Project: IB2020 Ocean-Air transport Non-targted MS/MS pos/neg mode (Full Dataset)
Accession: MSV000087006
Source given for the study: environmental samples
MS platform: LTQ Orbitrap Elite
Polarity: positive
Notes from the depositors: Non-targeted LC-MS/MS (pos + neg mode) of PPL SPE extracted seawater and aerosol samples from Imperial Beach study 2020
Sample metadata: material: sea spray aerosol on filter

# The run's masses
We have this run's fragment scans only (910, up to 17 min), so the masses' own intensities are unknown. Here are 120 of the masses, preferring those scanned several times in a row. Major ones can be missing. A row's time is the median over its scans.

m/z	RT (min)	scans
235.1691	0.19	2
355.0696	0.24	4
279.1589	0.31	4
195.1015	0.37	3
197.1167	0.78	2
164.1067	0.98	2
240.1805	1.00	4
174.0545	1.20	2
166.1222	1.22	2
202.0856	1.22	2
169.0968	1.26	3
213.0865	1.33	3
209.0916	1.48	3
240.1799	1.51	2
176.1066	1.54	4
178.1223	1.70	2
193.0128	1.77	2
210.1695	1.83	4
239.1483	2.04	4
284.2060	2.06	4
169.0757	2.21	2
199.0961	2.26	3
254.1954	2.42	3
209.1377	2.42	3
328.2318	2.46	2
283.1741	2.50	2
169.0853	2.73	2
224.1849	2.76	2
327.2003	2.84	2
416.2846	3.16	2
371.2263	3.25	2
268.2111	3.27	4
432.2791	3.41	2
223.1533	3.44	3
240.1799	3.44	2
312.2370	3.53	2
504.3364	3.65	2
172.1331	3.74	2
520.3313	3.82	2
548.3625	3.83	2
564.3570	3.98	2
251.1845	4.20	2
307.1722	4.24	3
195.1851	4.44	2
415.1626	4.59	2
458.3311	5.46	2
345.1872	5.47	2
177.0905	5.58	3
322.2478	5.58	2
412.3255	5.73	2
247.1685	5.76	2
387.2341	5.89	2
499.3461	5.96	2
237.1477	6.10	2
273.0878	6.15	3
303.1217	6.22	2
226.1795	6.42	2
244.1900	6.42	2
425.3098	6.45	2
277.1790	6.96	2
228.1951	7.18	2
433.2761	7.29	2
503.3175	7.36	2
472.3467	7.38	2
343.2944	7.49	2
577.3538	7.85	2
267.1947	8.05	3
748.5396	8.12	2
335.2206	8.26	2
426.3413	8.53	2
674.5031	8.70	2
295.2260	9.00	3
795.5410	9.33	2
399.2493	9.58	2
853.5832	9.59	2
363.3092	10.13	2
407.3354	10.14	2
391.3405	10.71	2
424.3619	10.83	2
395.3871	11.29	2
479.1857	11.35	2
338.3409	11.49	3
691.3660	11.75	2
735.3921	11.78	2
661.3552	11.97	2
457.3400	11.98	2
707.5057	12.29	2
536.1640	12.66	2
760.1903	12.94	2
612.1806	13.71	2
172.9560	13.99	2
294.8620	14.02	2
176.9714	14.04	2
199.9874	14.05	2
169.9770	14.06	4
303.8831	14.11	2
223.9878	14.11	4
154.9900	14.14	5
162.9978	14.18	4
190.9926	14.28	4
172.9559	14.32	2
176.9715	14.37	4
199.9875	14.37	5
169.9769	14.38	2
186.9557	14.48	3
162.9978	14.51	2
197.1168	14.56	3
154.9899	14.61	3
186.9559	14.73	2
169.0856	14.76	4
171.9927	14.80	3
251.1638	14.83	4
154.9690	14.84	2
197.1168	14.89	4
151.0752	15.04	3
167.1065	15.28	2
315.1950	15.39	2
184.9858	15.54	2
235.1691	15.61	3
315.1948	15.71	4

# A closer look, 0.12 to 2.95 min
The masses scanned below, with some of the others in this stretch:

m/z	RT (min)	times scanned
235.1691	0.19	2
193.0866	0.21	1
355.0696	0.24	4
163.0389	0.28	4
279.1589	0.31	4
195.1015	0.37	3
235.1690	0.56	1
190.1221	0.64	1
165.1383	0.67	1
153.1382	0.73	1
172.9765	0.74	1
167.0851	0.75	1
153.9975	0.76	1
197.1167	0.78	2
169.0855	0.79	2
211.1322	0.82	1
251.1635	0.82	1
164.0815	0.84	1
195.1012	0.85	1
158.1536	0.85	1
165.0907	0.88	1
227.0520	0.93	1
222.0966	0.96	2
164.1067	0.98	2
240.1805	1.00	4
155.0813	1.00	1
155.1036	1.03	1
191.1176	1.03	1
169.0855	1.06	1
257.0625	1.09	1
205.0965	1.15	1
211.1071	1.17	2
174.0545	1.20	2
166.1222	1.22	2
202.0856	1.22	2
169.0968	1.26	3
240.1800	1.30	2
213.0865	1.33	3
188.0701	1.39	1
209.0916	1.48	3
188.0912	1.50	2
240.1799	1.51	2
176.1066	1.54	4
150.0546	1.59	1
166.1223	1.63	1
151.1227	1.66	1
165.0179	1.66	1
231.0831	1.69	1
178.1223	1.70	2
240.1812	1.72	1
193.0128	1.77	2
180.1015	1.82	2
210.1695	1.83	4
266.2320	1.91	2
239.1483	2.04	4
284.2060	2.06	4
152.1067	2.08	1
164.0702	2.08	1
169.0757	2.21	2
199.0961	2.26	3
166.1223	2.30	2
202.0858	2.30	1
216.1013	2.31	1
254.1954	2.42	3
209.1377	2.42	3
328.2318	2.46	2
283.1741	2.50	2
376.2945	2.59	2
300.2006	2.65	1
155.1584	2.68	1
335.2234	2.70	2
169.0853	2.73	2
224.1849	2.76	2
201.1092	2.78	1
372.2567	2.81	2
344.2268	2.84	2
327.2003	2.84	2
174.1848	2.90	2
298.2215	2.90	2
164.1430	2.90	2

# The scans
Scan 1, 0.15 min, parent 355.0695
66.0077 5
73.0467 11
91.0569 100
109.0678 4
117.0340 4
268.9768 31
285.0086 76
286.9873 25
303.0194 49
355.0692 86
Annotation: Likely siloxane background ion.

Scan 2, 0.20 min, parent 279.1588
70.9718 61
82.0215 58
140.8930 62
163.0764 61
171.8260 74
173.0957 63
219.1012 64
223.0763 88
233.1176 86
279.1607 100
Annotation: Tentative composition C16H23O4+. A better scan would help confirm this.

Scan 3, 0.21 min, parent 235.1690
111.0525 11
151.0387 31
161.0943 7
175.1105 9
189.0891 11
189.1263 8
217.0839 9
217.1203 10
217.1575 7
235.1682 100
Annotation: The ion is C15H23O2+. A better scan would help confirm this.

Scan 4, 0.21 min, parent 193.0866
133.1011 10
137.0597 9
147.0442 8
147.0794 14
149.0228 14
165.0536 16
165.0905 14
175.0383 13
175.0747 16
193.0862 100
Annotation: Tentative composition C11H13O3+.
Annotated peaks:
137.0597: C8H9O2+ (loss of C3H4O)
147.0442: C9H7O2+ (loss of C2H6O)
147.0794: C10H11O+ (loss of CH2O2)
149.0228: C8H5O3+ (loss of C3H8)
165.0536: C9H9O3+ (loss of C2H4)
165.0905: C10H13O2+ (loss of CO)
175.0747: C11H11O2+ (loss of H2O)
193.0862: C11H13O3+ precursor

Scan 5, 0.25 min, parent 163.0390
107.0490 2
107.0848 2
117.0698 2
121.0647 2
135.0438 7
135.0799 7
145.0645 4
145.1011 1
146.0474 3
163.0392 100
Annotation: Tentative composition C9H7O3+. May be an in-source fragment.

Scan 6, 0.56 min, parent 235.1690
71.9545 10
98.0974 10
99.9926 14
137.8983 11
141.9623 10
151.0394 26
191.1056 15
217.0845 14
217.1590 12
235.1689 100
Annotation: Tentative composition C15H23O2+. May be an in-source fragment.

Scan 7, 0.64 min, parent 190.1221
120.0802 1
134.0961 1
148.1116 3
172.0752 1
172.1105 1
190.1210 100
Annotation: The ion is C12H16NO+.
Annotated peaks:
120.0802: C8H10N+ (loss of C4H6O)
134.0961: C9H12N+ (loss of C3H4O)
148.1116: C10H14N+ (loss of C2H2O)
172.1105: C12H14N+ (loss of H2O)
190.1210: C12H16NO+ precursor

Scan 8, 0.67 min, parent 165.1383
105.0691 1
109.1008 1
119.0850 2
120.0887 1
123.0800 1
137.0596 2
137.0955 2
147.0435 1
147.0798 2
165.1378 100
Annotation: By mass alone: 119.0850 C9H11+, 109.1008 C8H13+, 105.0691 C8H9+.

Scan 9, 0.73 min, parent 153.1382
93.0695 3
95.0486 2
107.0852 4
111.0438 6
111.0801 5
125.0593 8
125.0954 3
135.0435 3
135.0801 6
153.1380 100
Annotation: Tentative composition C9H17N2+. The call may need more than this one scan.

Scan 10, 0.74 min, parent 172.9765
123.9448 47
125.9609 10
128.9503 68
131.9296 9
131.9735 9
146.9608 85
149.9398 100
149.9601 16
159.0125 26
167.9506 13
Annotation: Likely inorganic or metal-containing ion.

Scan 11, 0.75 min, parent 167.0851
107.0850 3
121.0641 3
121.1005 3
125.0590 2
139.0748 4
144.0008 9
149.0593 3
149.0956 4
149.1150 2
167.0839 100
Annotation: Tentative composition C13H11+. May be an in-source fragment.

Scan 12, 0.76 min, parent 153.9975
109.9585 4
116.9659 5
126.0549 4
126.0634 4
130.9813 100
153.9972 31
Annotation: Likely inorganic or metal-containing ion.

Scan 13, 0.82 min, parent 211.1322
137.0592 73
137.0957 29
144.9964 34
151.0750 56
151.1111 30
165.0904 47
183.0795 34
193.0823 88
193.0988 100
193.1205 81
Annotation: Tentative composition C12H19O3+.

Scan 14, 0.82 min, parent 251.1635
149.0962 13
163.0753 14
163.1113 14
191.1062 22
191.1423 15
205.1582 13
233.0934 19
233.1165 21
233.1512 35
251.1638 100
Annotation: The ion is C15H23O3+.
Annotated peaks:
149.0962: C10H13O+ (loss of C5H10O2)
163.0753: C10H11O2+ (loss of C5H12O)
163.1113: C11H15O+ (loss of C4H8O2)
191.1062: C12H15O2+ (loss of C3H8O)
191.1423: C13H19O+ (loss of C2H4O2)
205.1582: C14H21O+ (loss of CH2O2)
251.1638: C15H23O3+ precursor

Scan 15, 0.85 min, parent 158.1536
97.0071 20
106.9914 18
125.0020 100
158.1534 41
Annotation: Tentative composition C9H20NO+. The call may need more than this one scan.

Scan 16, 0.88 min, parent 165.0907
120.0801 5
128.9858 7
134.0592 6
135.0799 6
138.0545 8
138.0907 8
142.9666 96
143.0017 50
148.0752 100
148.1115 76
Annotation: Tentative composition C10H13O2+. A better scan would help confirm this. Some main peaks are unassigned, so the spectrum may be mixed.

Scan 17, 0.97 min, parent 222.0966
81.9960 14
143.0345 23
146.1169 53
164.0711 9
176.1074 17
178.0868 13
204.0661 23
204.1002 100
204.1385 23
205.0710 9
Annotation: Tentative composition C8H16NO6+. This ion alone may not settle the call.

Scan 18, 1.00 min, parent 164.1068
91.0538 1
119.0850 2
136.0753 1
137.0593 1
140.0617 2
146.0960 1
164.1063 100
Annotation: Ion C10H14NO+, likely [M+H]+ of C10H13NO; structure open.
Annotated peaks:
91.0538: C7H7+ (loss of C3H7NO)
119.0850: C9H11+ (loss of CH3NO)
136.0753: C8H10NO+ (loss of C2H4)
146.0960: C10H12N+ (loss of H2O)
164.1063: C10H14NO+ precursor

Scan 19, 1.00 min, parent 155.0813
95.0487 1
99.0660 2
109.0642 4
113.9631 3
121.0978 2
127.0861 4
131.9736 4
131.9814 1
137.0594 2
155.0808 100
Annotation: Tentative composition C7H11N2O2+.

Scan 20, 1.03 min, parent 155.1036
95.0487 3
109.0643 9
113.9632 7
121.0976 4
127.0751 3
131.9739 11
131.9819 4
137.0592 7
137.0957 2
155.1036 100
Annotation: By mass alone: 109.0643 C7H9O+, 95.0487 C6H7O+.

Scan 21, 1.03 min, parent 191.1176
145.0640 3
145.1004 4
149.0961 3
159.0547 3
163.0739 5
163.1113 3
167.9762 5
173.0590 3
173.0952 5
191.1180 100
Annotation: Tentative composition C11H15N2O+.

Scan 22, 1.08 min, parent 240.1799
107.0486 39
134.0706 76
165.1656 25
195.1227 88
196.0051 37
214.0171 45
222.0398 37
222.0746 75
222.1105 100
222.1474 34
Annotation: Tentative composition C10H26NO5+. A better scan would help confirm this.

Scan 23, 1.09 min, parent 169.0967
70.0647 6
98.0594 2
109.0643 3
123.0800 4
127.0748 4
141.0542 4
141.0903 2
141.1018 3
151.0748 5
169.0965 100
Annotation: Ion C8H13N2O2+, likely [M+H]+ of C8H12N2O2; structure open.
Ranked candidates for C8H12N2O2 [M+H]+:
Cyclo(-Ala-Pro), CC1N=C(O)C2CCCN2C1=O, p=0.47
none of these, p=0.53
Annotated peaks:
70.0647: C4H8N+ (loss of C4H5NO2)
98.0594: C5H8NO+ (loss of C3H5NO)
109.0643: C7H9O+ (loss of CH4N2O)
127.0748: C7H11O2+ (loss of CH2N2)
141.1018: C7H13N2O+ (loss of CO)
169.0965: C8H13N2O2+ precursor

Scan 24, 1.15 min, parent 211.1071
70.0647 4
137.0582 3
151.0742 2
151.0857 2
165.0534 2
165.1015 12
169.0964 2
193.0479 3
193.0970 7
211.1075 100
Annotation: The ion is C10H15N2O3+. Likely class: Carboxylic acids and derivatives.
Ranked candidates for C10H14N2O3 [M+H]+:
Cyclic-Pro-hyp, O=C1C2CC(O)CN2C(=O)C2CCCN12, p=0.07
Pelopurin A, O=C1C2CCCN2C(=O)C2(O)CCCN12, p=0.06
none of these, p=0.87
Annotated peaks:
70.0647: C4H8N+ (loss of C6H7NO3)
137.0582: C8H9O2+ (loss of C2H6N2O)
151.0742: C9H11O2+ (loss of CH4N2O)
151.0857: C8H11N2O+ (loss of C2H4O2)
165.0534: C9H9O3+ (loss of CH6N2)
165.1015: C9H13N2O+ (loss of CH2O2)
169.0964: C8H13N2O2+ (loss of C2H2O)
193.0970: C10H13N2O2+ (loss of H2O)
211.1075: C10H15N2O3+ precursor

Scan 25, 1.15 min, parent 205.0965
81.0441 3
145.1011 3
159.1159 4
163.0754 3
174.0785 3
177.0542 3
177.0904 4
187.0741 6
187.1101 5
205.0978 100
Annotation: The ion is C11H13N2O2+.

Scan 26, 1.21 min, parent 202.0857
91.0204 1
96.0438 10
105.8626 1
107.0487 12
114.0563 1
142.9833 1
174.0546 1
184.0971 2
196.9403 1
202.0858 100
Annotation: Tentative composition C12H12NO2+. May be an in-source fragment.
Annotated peaks:
96.0438: C5H6NO+ (loss of C7H6O)
107.0487: C7H7O+ (loss of C5H5NO)
174.0546: C10H8NO2+ (loss of C2H4)
202.0858: C12H12NO2+ precursor

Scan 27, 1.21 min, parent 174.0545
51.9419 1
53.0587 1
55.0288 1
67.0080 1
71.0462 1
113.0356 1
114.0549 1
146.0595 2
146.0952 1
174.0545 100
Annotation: Ion C10H8NO2+, likely [M+H]+ of C10H7NO2; structure open.

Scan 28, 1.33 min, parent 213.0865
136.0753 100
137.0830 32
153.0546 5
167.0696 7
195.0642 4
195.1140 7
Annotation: Candidate ion formulas, none certain: C9H13N2O4+ 0.34. By mass alone: 136.0753 C8H10NO+. Commonly read as 136.0753 (tyrosine immonium), though other structures fit.

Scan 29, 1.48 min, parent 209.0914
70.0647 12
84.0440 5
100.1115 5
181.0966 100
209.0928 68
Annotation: Tentative composition C10H13N2O3+.
Ranked candidates:
Cyclo(Pro-Glu), O=C(O)CCC1NC(=O)C2CCCN2C1=O as [M+H-H2O]+, p=0.49
1,7-diazatricyclo[7.3.0.03,7]dodecane-2,6,8-trione, O=C1C2CCC(=O)N2C(=O)C2CCCN12 as [M+H]+, p=0.14
none of these, p=0.37
Annotated peaks:
70.0647: C4H8N+ (loss of C6H5NO3)
84.0440: C4H6NO+ (loss of C6H7NO2)
181.0966: C9H13N2O2+ (loss of CO)
209.0928: C10H13N2O3+ precursor

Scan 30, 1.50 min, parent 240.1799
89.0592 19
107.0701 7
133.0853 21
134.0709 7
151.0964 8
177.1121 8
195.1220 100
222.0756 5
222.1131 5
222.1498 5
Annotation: Ion C10H26NO5+, likely [M+NH4]+ of C10H22O5; structure open. Likely class: Organooxygen compounds. A better scan would help confirm this.
Ranked candidates for C10H22O5 [M+NH4]+:
3,6,9,12-Tetraoxatetradecan-1-ol, CCOCCOCCOCCOCCO, p=0.35
none of these, p=0.65
Annotated peaks:
89.0592: C4H9O2+
107.0701: C4H11O3+ (loss of C6H15NO2)
151.0964: C6H15O4+ (loss of C4H11NO)
177.1121: C8H17O4+
195.1220: C8H19O5+ (loss of C2H7N)

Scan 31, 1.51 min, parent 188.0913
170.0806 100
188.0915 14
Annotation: Ion C8H14NO4+, likely [M+H]+ of C8H13NO4; structure open.
Ranked candidates for C8H13NO4 [M+H]+:
4-morpholin-4-yl-4-oxobutanoic acid, O=C(O)CCC(=O)N1CCOCC1, p=0.27
none of these, p=0.73
Annotated peaks:
170.0806: C8H12NO3+ (loss of H2O)
188.0915: C8H14NO4+ precursor

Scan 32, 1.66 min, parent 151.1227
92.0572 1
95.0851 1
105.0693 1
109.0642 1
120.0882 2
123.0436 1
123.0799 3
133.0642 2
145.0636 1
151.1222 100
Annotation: By mass alone: 105.0693 C8H9+, 95.0851 C7H11+.

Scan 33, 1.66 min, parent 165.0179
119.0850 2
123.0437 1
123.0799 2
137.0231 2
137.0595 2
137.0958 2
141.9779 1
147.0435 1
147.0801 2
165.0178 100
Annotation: Tentative composition C8H5O4+. This ion alone may not settle the call.

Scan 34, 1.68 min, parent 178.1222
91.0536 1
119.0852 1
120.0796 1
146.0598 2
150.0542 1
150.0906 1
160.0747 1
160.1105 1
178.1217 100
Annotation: The ion is C11H16NO+.
Annotated peaks:
91.0536: C7H7+ (loss of C4H9NO)
119.0852: C9H11+ (loss of C2H5NO)
120.0796: C8H10N+ (loss of C3H6O)
150.0906: C9H12NO+ (loss of C2H4)
160.1105: C11H14N+ (loss of H2O)
178.1217: C11H16NO+ precursor

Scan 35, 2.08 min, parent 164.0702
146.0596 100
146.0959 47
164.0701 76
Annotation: The ion is C9H10NO2+.
Ranked candidates for C9H9NO2 [M+H]+:
3-hydroxy-3-methyloxindole, CC1(O)C(=O)Nc2ccccc21, p=0.22
none of these, p=0.78
Annotated peaks:
146.0596: C9H8NO+ (loss of H2O)
164.0701: C9H10NO2+ precursor

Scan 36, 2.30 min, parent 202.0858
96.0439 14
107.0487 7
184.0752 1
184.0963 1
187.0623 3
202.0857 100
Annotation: Tentative composition C12H12NO2+.
Ranked candidates for C12H11NO2 [M+H]+:
1-[(4-hydroxyphenyl)methyl]pyrrole-2-carbaldehyde, O=Cc1cccn1Cc1ccc(O)cc1, p=0.06
4-(pyridin-3-yloxymethyl)phenol, Oc1ccc(COc2cccnc2)cc1, p=0.06
1-[(4-hydroxyphenyl)methyl]pyridin-4-one, O=c1ccn(Cc2ccc(O)cc2)cc1, p=0.03
none of these, p=0.85
Annotated peaks:
96.0439: C5H6NO+ (loss of C7H6O)
107.0487: C7H7O+ (loss of C5H5NO)
184.0752: C12H10NO+ (loss of H2O)
187.0623: C11H9NO2+•
202.0857: C12H12NO2+ precursor

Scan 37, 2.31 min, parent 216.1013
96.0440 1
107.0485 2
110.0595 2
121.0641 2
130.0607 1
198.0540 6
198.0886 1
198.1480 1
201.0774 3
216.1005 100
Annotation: The ion is C13H14NO2+.
Annotated peaks:
96.0440: C5H6NO+ (loss of C8H8O)
107.0485: C7H7O+ (loss of C6H7NO)
110.0595: C6H8NO+ (loss of C7H6O)
121.0641: C8H9O+ (loss of C5H5NO)
201.0774: C12H11NO2+•
216.1005: C13H14NO2+ precursor

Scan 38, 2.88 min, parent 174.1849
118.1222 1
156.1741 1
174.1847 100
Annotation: Ion C10H24NO+, likely [M+H]+ of C10H23NO; structure open.
Ranked candidates for C10H23NO [M+H]+:
2-(dibutylamino)ethanol, CCCCN(CCO)CCCC, p=0.21
none of these, p=0.79
Annotated peaks:
118.1222: C6H16NO+ (loss of C4H8)
156.1741: C10H22N+ (loss of H2O)
174.1847: C10H24NO+ precursor

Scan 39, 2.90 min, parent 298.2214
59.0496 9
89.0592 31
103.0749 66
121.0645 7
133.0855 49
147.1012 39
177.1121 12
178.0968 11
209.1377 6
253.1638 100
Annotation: Ion C13H32NO6+, likely [M+NH4]+ of C13H28O6; structure open. Likely class: Organooxygen compounds.
Annotated peaks:
59.0496: C3H7O+
89.0592: C4H9O2+
103.0749: C5H11O2+
121.0645: C8H9O+
133.0855: C6H13O3+
147.1012: C7H15O3+
209.1377: C9H21O5+ (loss of C4H11NO)
253.1638: C11H25O6+ (loss of C2H7N)

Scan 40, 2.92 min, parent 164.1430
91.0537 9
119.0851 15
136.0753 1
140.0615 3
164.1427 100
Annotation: The ion is C11H18N+.
Annotated peaks:
91.0537: C7H7+ (loss of C4H11N)
119.0851: C9H11+ (loss of C2H7N)
164.1427: C11H18N+ precursor

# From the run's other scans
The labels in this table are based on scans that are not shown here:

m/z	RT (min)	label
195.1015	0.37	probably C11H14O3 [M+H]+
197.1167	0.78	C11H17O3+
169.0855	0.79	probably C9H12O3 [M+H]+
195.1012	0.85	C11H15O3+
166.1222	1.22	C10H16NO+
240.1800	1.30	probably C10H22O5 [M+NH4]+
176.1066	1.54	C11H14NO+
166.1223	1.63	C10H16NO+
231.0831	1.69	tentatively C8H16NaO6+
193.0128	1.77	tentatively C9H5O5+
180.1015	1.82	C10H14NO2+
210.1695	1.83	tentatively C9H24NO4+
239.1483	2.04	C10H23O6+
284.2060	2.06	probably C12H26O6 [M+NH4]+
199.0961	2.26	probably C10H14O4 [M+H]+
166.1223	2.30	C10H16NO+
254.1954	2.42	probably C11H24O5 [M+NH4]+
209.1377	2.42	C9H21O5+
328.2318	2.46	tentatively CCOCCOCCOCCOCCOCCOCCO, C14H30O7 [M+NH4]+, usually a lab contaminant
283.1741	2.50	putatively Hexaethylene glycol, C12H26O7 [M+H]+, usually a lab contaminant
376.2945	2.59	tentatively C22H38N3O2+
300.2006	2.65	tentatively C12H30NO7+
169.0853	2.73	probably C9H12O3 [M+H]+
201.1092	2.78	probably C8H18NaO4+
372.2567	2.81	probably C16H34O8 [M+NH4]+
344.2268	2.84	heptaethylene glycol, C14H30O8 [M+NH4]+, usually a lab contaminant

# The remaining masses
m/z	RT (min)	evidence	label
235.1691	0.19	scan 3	probably C15H23O2+
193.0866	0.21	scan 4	tentatively C11H13O3+
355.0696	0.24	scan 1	probably a siloxane background ion
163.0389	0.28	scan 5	tentatively C9H7O3+
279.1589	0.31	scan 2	tentatively C16H23O4+
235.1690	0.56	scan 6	tentatively C15H23O2+
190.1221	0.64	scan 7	C12H16NO+
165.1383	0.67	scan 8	no label
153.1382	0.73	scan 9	tentatively C9H17N2+
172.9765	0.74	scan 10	probably an inorganic or metal-containing ion
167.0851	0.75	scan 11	tentatively C13H11+
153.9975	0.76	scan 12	probably an inorganic or metal-containing ion
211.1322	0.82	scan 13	tentatively C12H19O3+
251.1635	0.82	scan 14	C15H23O3+
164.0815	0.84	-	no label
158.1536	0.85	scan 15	tentatively C9H20NO+
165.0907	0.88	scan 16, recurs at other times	tentatively C10H13O2+ (the spectrum may be mixed) (perhaps background, or a peak's tail)
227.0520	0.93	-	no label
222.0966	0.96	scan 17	tentatively C8H16NO6+
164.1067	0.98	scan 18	probably C10H13NO [M+H]+
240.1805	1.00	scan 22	tentatively C10H26NO5+
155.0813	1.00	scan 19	tentatively C7H11N2O2+
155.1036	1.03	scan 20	no label
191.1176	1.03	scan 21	tentatively C11H15N2O+
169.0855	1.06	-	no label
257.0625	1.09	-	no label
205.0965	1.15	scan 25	probably C11H13N2O2+
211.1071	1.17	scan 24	C10H15N2O3+
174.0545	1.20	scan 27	probably C10H7NO2 [M+H]+
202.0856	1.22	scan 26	tentatively C12H12NO2+
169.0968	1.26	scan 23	probably C8H12N2O2 [M+H]+
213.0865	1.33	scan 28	no label
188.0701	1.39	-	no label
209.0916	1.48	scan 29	tentatively C10H13N2O3+
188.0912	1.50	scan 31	probably C8H13NO4 [M+H]+
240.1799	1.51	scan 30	probably C10H22O5 [M+NH4]+
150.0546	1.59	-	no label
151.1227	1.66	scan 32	no label
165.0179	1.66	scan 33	tentatively C8H5O4+
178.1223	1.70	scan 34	C11H16NO+
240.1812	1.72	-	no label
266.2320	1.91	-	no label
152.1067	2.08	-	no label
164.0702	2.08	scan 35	C9H10NO2+
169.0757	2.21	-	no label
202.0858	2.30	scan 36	tentatively C12H12NO2+
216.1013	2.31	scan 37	C13H14NO2+
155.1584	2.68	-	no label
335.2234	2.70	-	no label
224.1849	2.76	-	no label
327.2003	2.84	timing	probably [M+H]+ of the molecule that gives 344.2268 (heptaethylene glycol), usually a lab contaminant
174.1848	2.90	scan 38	probably C10H23NO [M+H]+
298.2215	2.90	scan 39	probably C13H28O6 [M+NH4]+
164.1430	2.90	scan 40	C11H18N+

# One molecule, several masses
- At 2.84 min, 2 masses probably come from one molecule, heptaethylene glycol (C14H30O8), usually a lab contaminant: 344.2268 [M+NH4]+ and 327.2003 [M+H]+.